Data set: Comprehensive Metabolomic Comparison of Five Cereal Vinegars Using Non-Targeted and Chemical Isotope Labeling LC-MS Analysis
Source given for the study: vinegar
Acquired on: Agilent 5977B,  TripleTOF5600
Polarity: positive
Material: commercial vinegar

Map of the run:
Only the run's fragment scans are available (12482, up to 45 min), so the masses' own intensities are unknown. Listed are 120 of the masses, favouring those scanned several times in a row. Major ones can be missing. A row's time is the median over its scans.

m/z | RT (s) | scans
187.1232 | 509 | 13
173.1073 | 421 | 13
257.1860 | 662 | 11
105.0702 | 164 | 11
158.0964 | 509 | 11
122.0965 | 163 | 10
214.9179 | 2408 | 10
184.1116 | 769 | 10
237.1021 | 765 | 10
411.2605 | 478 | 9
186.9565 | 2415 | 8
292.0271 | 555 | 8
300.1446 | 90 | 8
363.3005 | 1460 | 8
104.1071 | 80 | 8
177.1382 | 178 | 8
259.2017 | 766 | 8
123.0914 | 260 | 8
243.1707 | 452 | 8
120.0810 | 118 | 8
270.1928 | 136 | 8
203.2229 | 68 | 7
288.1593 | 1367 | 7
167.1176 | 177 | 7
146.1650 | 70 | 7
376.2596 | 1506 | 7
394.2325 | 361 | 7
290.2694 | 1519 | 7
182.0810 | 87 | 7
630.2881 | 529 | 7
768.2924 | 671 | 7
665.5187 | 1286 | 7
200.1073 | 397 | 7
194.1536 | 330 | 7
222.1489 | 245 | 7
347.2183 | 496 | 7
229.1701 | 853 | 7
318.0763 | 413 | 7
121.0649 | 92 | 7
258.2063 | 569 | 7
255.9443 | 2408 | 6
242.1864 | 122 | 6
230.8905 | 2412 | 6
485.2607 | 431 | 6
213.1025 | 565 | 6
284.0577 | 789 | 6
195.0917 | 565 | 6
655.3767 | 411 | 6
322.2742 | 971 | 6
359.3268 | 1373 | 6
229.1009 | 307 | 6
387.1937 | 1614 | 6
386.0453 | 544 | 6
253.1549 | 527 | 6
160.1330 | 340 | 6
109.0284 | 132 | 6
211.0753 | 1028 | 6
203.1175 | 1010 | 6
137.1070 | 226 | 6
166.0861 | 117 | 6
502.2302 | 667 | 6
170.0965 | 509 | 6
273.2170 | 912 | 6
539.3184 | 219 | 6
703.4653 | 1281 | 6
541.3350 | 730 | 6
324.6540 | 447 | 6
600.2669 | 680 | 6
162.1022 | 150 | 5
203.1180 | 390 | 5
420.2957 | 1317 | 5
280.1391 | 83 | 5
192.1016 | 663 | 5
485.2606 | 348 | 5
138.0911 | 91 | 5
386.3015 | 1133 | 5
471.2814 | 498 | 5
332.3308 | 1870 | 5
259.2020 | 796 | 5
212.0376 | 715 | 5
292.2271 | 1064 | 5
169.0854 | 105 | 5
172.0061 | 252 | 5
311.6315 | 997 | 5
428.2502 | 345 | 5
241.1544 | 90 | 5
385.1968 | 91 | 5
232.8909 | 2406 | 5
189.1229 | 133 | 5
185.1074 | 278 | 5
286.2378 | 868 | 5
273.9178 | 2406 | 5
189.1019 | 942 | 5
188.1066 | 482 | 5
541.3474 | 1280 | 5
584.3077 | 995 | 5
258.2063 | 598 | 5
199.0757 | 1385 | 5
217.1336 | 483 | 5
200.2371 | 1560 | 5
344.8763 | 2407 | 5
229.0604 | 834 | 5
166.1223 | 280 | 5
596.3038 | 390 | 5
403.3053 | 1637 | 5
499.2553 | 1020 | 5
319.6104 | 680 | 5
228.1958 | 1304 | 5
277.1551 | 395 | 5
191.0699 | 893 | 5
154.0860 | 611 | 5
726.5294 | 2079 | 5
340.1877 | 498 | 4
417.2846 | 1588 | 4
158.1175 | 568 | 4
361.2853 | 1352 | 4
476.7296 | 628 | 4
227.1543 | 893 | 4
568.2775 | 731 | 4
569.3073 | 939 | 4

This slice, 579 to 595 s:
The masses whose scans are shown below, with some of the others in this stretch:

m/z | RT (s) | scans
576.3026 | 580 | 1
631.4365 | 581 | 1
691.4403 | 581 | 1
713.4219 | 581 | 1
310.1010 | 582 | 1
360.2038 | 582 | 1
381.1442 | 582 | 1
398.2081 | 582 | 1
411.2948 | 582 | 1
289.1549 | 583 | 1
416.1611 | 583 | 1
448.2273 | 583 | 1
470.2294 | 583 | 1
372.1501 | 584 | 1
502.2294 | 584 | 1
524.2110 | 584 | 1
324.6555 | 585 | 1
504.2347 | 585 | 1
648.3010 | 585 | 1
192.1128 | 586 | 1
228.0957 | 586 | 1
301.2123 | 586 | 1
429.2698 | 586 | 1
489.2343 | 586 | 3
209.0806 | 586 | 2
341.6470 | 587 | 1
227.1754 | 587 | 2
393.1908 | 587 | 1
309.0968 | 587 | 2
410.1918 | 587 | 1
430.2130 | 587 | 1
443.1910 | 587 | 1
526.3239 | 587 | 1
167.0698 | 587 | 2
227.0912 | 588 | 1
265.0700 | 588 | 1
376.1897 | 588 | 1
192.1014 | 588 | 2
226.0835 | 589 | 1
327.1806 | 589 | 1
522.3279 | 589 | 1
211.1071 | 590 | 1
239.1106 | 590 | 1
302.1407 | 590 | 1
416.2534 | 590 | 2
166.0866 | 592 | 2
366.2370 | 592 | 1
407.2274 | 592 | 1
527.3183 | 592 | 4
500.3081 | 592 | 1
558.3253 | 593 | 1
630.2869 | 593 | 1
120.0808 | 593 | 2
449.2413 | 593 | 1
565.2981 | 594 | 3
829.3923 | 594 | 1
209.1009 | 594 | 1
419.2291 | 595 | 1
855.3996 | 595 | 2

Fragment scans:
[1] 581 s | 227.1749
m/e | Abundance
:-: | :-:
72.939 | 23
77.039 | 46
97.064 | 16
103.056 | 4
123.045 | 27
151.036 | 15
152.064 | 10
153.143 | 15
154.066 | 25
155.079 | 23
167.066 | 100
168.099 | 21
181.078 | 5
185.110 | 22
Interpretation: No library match. Formula: undetermined.

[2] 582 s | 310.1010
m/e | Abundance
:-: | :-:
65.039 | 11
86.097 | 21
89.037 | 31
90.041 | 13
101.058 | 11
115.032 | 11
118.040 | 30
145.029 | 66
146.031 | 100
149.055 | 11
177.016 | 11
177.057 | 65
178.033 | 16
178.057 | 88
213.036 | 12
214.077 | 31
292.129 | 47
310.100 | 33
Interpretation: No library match. Formula: undetermined. Small ions: 86.097 C5H12N+, 65.039 C5H5+.

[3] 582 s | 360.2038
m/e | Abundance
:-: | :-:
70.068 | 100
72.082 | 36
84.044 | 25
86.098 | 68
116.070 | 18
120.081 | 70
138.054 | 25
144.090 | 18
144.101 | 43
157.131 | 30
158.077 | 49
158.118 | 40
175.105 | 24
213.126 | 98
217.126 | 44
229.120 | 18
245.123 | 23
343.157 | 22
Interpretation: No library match. Formula: undetermined. Small ions: 120.081 C8H10N+, 116.070 C5H10NO2+, 86.098 C5H12N+, 84.044 C4H6NO+.

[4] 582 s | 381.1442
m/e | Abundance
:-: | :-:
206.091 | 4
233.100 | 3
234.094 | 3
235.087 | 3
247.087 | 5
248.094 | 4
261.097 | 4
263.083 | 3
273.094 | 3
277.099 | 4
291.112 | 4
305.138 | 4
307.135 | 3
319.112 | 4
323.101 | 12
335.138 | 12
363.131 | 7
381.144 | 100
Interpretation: Likely formula C21H20N2O5 ([M+H]+, ion C21H21N2O5+). (p = 0.82).
Fragment ions: 381.144 C21H21N2O5+ precursor; 335.138 C20H19N2O3+ (CH2O2 lost); 323.101 C18H15N2O4+ (C3H6O lost); 307.135 C20H19O3+ (CH2N2O2 lost); 291.112 C18H15N2O2+ (C3H6O3 lost); 277.099 C17H13N2O2+ (C4H8O3 lost); 263.083 C16H11N2O2+ (C5H10O3 lost); 248.094 C13H14NO4+ (C8H7NO lost); 247.087 C16H11N2O+ (C5H10O4 lost); 235.087 C15H11N2O+ (C6H10O4 lost); 234.094 C16H12NO+ (C5H9NO4 lost)

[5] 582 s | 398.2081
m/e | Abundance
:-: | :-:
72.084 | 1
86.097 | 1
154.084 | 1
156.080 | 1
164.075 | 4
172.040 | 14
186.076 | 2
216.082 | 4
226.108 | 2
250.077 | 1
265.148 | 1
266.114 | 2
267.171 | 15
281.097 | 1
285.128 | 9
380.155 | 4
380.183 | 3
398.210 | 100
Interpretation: [M+Na]+ of C17H33N3O4S; a weak lead is Leu-Ile-Met, CCC(C)C(NC(=O)C(N)CC(C)C)C(=O)NC(CCSC)C(=O)O or something close to it. Another ion of the same compound would help confirm this. (p = 0.50).
Fragment ions: 398.210 C17H33N3NaO4S+ precursor; 267.171 C14H23N2O3+; 265.148 C12H25O4S+ (C5H8N3Na lost); 226.108 C11H16NO4+; 186.076 C8H12NO4+; 164.075 C6H14NO2S+; 154.084 C6H13NNaO2+; 86.097 C5H12N+

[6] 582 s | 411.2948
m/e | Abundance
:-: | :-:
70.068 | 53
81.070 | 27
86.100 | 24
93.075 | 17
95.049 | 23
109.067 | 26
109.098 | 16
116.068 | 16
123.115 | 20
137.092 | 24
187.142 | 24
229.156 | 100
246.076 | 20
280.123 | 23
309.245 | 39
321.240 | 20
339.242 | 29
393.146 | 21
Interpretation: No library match. Formula: undetermined. Small ions: 81.070 C6H9+.

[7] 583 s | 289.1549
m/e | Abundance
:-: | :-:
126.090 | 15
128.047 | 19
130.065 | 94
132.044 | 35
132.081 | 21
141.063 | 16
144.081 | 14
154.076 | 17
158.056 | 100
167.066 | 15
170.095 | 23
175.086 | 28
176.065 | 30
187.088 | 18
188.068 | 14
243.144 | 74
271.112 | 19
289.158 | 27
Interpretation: Likely formula C16H20N2O3 ([M+H]+, ion C16H21N2O3+).

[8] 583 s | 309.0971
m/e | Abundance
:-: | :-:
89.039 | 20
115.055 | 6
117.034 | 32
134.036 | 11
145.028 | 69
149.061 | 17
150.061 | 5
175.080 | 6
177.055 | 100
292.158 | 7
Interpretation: Likely formula C15H16O7 ([M+H]+, ion C15H17O7+). (p = 0.84).
Fragment ions: 177.055 C10H9O3+ (C5H8O4 lost); 145.028 C9H5O2+ (C6H12O5 lost); 134.036 C8H6O2+•; 117.034 C8H5O+ (C7H12O6 lost); 115.055 C9H7+ (C6H10O7 lost); 89.039 C7H5+

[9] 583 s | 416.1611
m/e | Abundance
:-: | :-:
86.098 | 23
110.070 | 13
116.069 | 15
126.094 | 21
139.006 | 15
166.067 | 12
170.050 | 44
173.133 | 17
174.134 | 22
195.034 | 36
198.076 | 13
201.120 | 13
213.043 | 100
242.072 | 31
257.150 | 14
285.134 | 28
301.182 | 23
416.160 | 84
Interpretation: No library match. Formula: undetermined. Small ions: 173.133 C13H17+, 86.098 C5H12N+.

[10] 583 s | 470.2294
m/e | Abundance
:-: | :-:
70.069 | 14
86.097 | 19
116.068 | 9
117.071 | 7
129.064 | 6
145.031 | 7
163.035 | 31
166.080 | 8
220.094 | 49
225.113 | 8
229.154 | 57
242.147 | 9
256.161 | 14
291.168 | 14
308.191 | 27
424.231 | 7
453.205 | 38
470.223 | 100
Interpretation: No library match. Ranked ion formulas (unconfirmed): C20H37N3NaO6S+ 0.09. Losses from the precursor: NH3 to 453.205. Small ions: 117.071 C9H9+, 86.097 C5H12N+.

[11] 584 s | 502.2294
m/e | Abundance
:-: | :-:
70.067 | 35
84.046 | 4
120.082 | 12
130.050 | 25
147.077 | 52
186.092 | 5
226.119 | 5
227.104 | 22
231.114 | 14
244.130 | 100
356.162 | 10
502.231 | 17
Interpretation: [M+H]+ of C24H31N5O7; probably NC(=O)CCC(NC(=O)C1CCCN1C(=O)C(Cc1ccccc1)NC(=O)C1CCC(=O)N1)C(=O)O or a near isomer. (p = 0.72). Likely class: Polypeptides.
Fragment ions: 502.231 C24H32N5O7+ precursor; 356.162 C19H22N3O4+ (C5H10N2O3 lost); 244.130 C10H18N3O4+; 231.114 C13H15N2O2+; 227.104 C10H15N2O4+; 226.119 C10H16N3O3+; 186.092 C12H12NO+; 147.077 C5H11N2O3+; 130.050 C5H8NO3+; 120.082 C8H10N+

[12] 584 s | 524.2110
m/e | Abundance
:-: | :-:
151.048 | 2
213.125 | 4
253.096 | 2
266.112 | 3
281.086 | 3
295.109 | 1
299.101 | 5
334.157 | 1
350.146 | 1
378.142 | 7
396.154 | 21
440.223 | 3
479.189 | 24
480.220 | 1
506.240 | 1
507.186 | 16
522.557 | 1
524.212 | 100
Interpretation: Elutes with scan 11, and together they fit one molecule, C24H31N5O7, as [M+H]+ there and [M+Na]+ here. [M+Na]+ of C24H31N5O7; a weak lead is NC(=O)CCC(NC(=O)C1CCCN1C(=O)C(Cc1ccccc1)NC(=O)C1CCC(=O)N1)C(=O)O or something close to it. (p = 0.66). Likely class: Polypeptides. Another ion of the same compound would help confirm this.
Fragment ions: 524.212 C24H31N5NaO7+ precursor; 507.186 C24H28N4NaO7+ (NH3 lost); 479.189 C23H28N4NaO6+ (CH3NO lost); 281.086 C9H14N4NaO5+; 151.048 C5H8N2NaO2+

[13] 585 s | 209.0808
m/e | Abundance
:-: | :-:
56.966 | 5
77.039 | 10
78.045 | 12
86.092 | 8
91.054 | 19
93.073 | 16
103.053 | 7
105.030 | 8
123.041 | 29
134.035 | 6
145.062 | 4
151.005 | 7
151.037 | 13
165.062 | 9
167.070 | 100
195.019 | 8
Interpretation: The ion is C11H13O4+. (p = 0.99).
Fragment ions: 167.070 C9H11O3+ (C2H2O lost); 103.053 C8H7+ (C3H6O4 lost); 91.054 C7H7+ (C4H6O4 lost); 77.039 C6H5+ (C5H8O4 lost)

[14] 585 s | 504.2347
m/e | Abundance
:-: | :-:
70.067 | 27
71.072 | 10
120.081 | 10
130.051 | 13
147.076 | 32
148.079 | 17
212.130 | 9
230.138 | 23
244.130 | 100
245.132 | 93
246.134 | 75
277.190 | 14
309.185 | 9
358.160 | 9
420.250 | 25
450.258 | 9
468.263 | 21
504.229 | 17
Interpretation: Ion formula probably C24H32N5O7+. The selected precursor is its M+2 isotope peak. (p = 0.52)

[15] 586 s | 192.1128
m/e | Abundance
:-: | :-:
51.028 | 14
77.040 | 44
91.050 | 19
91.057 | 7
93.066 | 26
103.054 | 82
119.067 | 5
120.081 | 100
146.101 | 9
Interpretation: Likely formula C10H13N3O ([M+H]+, ion C10H14N3O+). (p = 0.92).
Structure candidates for C10H13N3O [M+H]+, most likely first: 2-benzyl-1-nitrosoimidazolidine, O=NN1CCNC1Cc1ccccc1: 22%; something else: 78%
Fragment ions: 120.081 C8H10N+ (C2H4N2O lost); 103.054 C8H7+ (C2H7N3O lost); 77.040 C6H5+ (C4H9N3O lost)

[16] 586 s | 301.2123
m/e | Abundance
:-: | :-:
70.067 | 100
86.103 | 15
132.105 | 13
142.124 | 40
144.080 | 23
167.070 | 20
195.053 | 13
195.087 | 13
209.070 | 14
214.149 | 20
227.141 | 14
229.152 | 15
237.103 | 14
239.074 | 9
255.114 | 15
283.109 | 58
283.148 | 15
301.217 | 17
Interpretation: Likely formula C15H28N2O4 ([M+H]+, ion C15H29N2O4+). Much of the strong signal is not assigned to this ion.

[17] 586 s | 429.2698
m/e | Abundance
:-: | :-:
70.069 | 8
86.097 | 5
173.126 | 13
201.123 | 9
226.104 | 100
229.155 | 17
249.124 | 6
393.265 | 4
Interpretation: Ion formula probably C20H37N4O6+. This spectrum alone may not be enough to confirm it. (p = 0.64).
Fragment ions: 229.155 C11H21N2O3+; 226.104 C6H16N3O6+; 201.123 C9H17N2O3+; 86.097 C5H12N+

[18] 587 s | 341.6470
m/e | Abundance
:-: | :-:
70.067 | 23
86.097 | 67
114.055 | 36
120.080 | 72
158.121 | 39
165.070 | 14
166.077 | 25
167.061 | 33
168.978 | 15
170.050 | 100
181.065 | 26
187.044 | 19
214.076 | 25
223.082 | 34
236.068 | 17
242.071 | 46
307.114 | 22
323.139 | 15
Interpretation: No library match. Formula: undetermined. Small ions: 114.055 C5H8NO2+, 86.097 C5H12N+.

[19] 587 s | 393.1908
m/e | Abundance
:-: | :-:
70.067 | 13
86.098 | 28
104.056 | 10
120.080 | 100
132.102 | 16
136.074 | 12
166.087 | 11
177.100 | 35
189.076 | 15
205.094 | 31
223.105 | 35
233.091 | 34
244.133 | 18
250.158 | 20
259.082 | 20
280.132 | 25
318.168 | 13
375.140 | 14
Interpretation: Ion formula probably C16H30N3O6S+. The selected precursor is its M+1 isotope peak. (p = 0.58)

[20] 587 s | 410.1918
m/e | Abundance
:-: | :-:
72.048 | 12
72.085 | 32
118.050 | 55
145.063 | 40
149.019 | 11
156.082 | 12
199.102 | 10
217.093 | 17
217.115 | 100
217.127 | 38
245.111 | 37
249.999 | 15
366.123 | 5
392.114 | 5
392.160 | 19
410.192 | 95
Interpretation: The ion is C19H28N3O7+. This scan alone may not settle the call.

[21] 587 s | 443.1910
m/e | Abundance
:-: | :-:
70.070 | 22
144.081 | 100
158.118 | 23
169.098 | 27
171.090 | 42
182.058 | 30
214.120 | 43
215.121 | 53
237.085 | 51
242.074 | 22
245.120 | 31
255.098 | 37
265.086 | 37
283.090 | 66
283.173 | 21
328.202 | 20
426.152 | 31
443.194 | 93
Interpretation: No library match. Formula: undetermined. Small ions: 144.081 C10H10N+.

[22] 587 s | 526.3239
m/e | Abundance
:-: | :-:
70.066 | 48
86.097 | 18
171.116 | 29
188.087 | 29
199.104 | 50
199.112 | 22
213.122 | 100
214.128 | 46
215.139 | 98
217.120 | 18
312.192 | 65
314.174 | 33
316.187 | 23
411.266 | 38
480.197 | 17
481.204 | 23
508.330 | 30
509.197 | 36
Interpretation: Ion formula probably C25H44N5O7+. This spectrum alone may not be enough to confirm it. (p = 0.57).
Fragment ions: 411.266 C23H33N5O2+•; 316.187 C14H26N3O5+; 312.192 C15H26N3O4+; 217.120 C9H17N2O4+; 215.139 C10H19N2O3+; 213.122 C8H15N5O2+•; 199.112 C14H15O+; 199.104 C4H15N4O5+; 171.116 C13H15+; 86.097 C5H12N+; 70.066 C4H8N+

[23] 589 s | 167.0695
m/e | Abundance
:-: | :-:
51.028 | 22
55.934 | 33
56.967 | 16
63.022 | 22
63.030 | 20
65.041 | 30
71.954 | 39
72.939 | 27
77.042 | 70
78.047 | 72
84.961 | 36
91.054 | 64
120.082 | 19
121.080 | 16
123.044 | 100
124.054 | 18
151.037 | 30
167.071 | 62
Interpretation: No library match. Formula: undetermined.

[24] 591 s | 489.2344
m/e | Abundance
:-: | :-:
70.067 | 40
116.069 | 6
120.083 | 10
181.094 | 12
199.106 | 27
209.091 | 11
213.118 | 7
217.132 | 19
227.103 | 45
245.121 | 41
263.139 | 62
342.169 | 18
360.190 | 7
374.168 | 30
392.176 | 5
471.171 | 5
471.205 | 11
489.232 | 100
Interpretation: The ion is C24H33N4O7+. (p = 1.00). Likely class: Polypeptides.
Fragment ions: 489.232 C24H33N4O7+ precursor; 360.190 C16H28N2O7+•; 263.139 C14H19N2O3+; 245.121 C18H15N+•; 227.103 C10H15N2O4+; 209.091 C10H13N2O3+; 181.094 C4H13N4O4+

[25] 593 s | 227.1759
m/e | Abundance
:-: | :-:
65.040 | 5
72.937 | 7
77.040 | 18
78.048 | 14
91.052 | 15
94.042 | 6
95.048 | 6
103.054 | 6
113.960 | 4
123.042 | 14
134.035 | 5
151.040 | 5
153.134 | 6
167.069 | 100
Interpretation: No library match. Formula: undetermined. Small ions: 65.040 C5H5+.

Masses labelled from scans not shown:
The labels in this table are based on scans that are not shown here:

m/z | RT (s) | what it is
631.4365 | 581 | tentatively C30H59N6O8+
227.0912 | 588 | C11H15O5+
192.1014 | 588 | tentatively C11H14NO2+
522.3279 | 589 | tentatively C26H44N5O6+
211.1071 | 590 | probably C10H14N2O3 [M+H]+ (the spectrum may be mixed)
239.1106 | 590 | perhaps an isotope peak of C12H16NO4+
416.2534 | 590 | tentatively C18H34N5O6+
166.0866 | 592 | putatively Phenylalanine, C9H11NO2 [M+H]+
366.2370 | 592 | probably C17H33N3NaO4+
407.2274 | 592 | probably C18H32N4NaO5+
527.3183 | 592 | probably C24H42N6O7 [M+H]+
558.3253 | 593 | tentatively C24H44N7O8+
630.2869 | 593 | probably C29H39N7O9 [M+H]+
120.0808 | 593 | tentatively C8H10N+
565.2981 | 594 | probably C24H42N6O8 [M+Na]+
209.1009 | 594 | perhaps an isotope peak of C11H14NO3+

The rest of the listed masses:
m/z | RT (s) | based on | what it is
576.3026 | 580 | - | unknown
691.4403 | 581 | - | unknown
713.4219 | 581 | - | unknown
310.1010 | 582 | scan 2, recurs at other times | unknown (perhaps background, or a peak's tail)
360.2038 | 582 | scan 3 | unknown
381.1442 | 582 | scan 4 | probably C21H20N2O5 [M+H]+
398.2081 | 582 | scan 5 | tentatively Leu-Ile-Met or an isomer, C17H33N3O4S [M+Na]+
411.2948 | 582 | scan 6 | unknown
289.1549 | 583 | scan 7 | probably C16H20N2O3 [M+H]+
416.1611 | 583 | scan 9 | unknown
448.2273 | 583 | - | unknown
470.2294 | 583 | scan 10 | unknown
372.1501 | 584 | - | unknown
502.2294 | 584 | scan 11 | likely NC(=O)CCC(NC(=O)C1CCCN1C(=O)C(Cc1ccccc1)NC(=O)C1CCC(=O)N1)C(=O)O or an isomer, C24H31N5O7 [M+H]+
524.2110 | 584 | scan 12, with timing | probably [M+Na]+ of the molecule that gives 502.2294 (C24H31N5O7)
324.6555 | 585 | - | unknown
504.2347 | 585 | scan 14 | perhaps an isotope peak of C24H32N5O7+
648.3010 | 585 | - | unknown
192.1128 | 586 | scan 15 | probably C10H13N3O [M+H]+
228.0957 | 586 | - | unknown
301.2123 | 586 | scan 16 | probably C15H28N2O4 [M+H]+ (the spectrum may be mixed)
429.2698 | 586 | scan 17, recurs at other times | tentatively C20H37N4O6+ (perhaps background, or a peak's tail)
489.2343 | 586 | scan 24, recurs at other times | C24H33N4O7+ (perhaps background, or a peak's tail)
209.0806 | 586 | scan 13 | C11H13O4+
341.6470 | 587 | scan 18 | unknown
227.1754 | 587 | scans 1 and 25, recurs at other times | unknown (perhaps background, or a peak's tail)
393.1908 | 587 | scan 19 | perhaps an isotope peak of C16H30N3O6S+
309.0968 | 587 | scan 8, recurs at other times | probably C15H16O7 [M+H]+ (perhaps background, or a peak's tail)
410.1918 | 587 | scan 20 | probably C19H28N3O7+
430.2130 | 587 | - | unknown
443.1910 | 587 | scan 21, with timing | probably [2M+Na]+ of the molecule that gives 211.1071 (C10H14N2O3)
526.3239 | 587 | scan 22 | tentatively C25H44N5O7+
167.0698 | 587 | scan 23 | unknown
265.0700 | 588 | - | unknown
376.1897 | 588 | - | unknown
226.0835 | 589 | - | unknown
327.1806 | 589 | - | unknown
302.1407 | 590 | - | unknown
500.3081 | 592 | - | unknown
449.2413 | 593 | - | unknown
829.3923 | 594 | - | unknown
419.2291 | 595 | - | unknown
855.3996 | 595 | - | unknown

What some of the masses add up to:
- At 584 s, 2 masses probably come from one molecule, likely NC(=O)CCC(NC(=O)C1CCCN1C(=O)C(Cc1ccccc1)NC(=O)C1CCC(=O)N1)C(=O)O or an isomer (C24H31N5O7): 502.2294 [M+H]+ and 524.2110 [M+Na]+.
- At 590 s, 2 masses probably come from one molecule, C10H14N2O3: 211.1071 [M+H]+ and 443.1910 [2M+Na]+.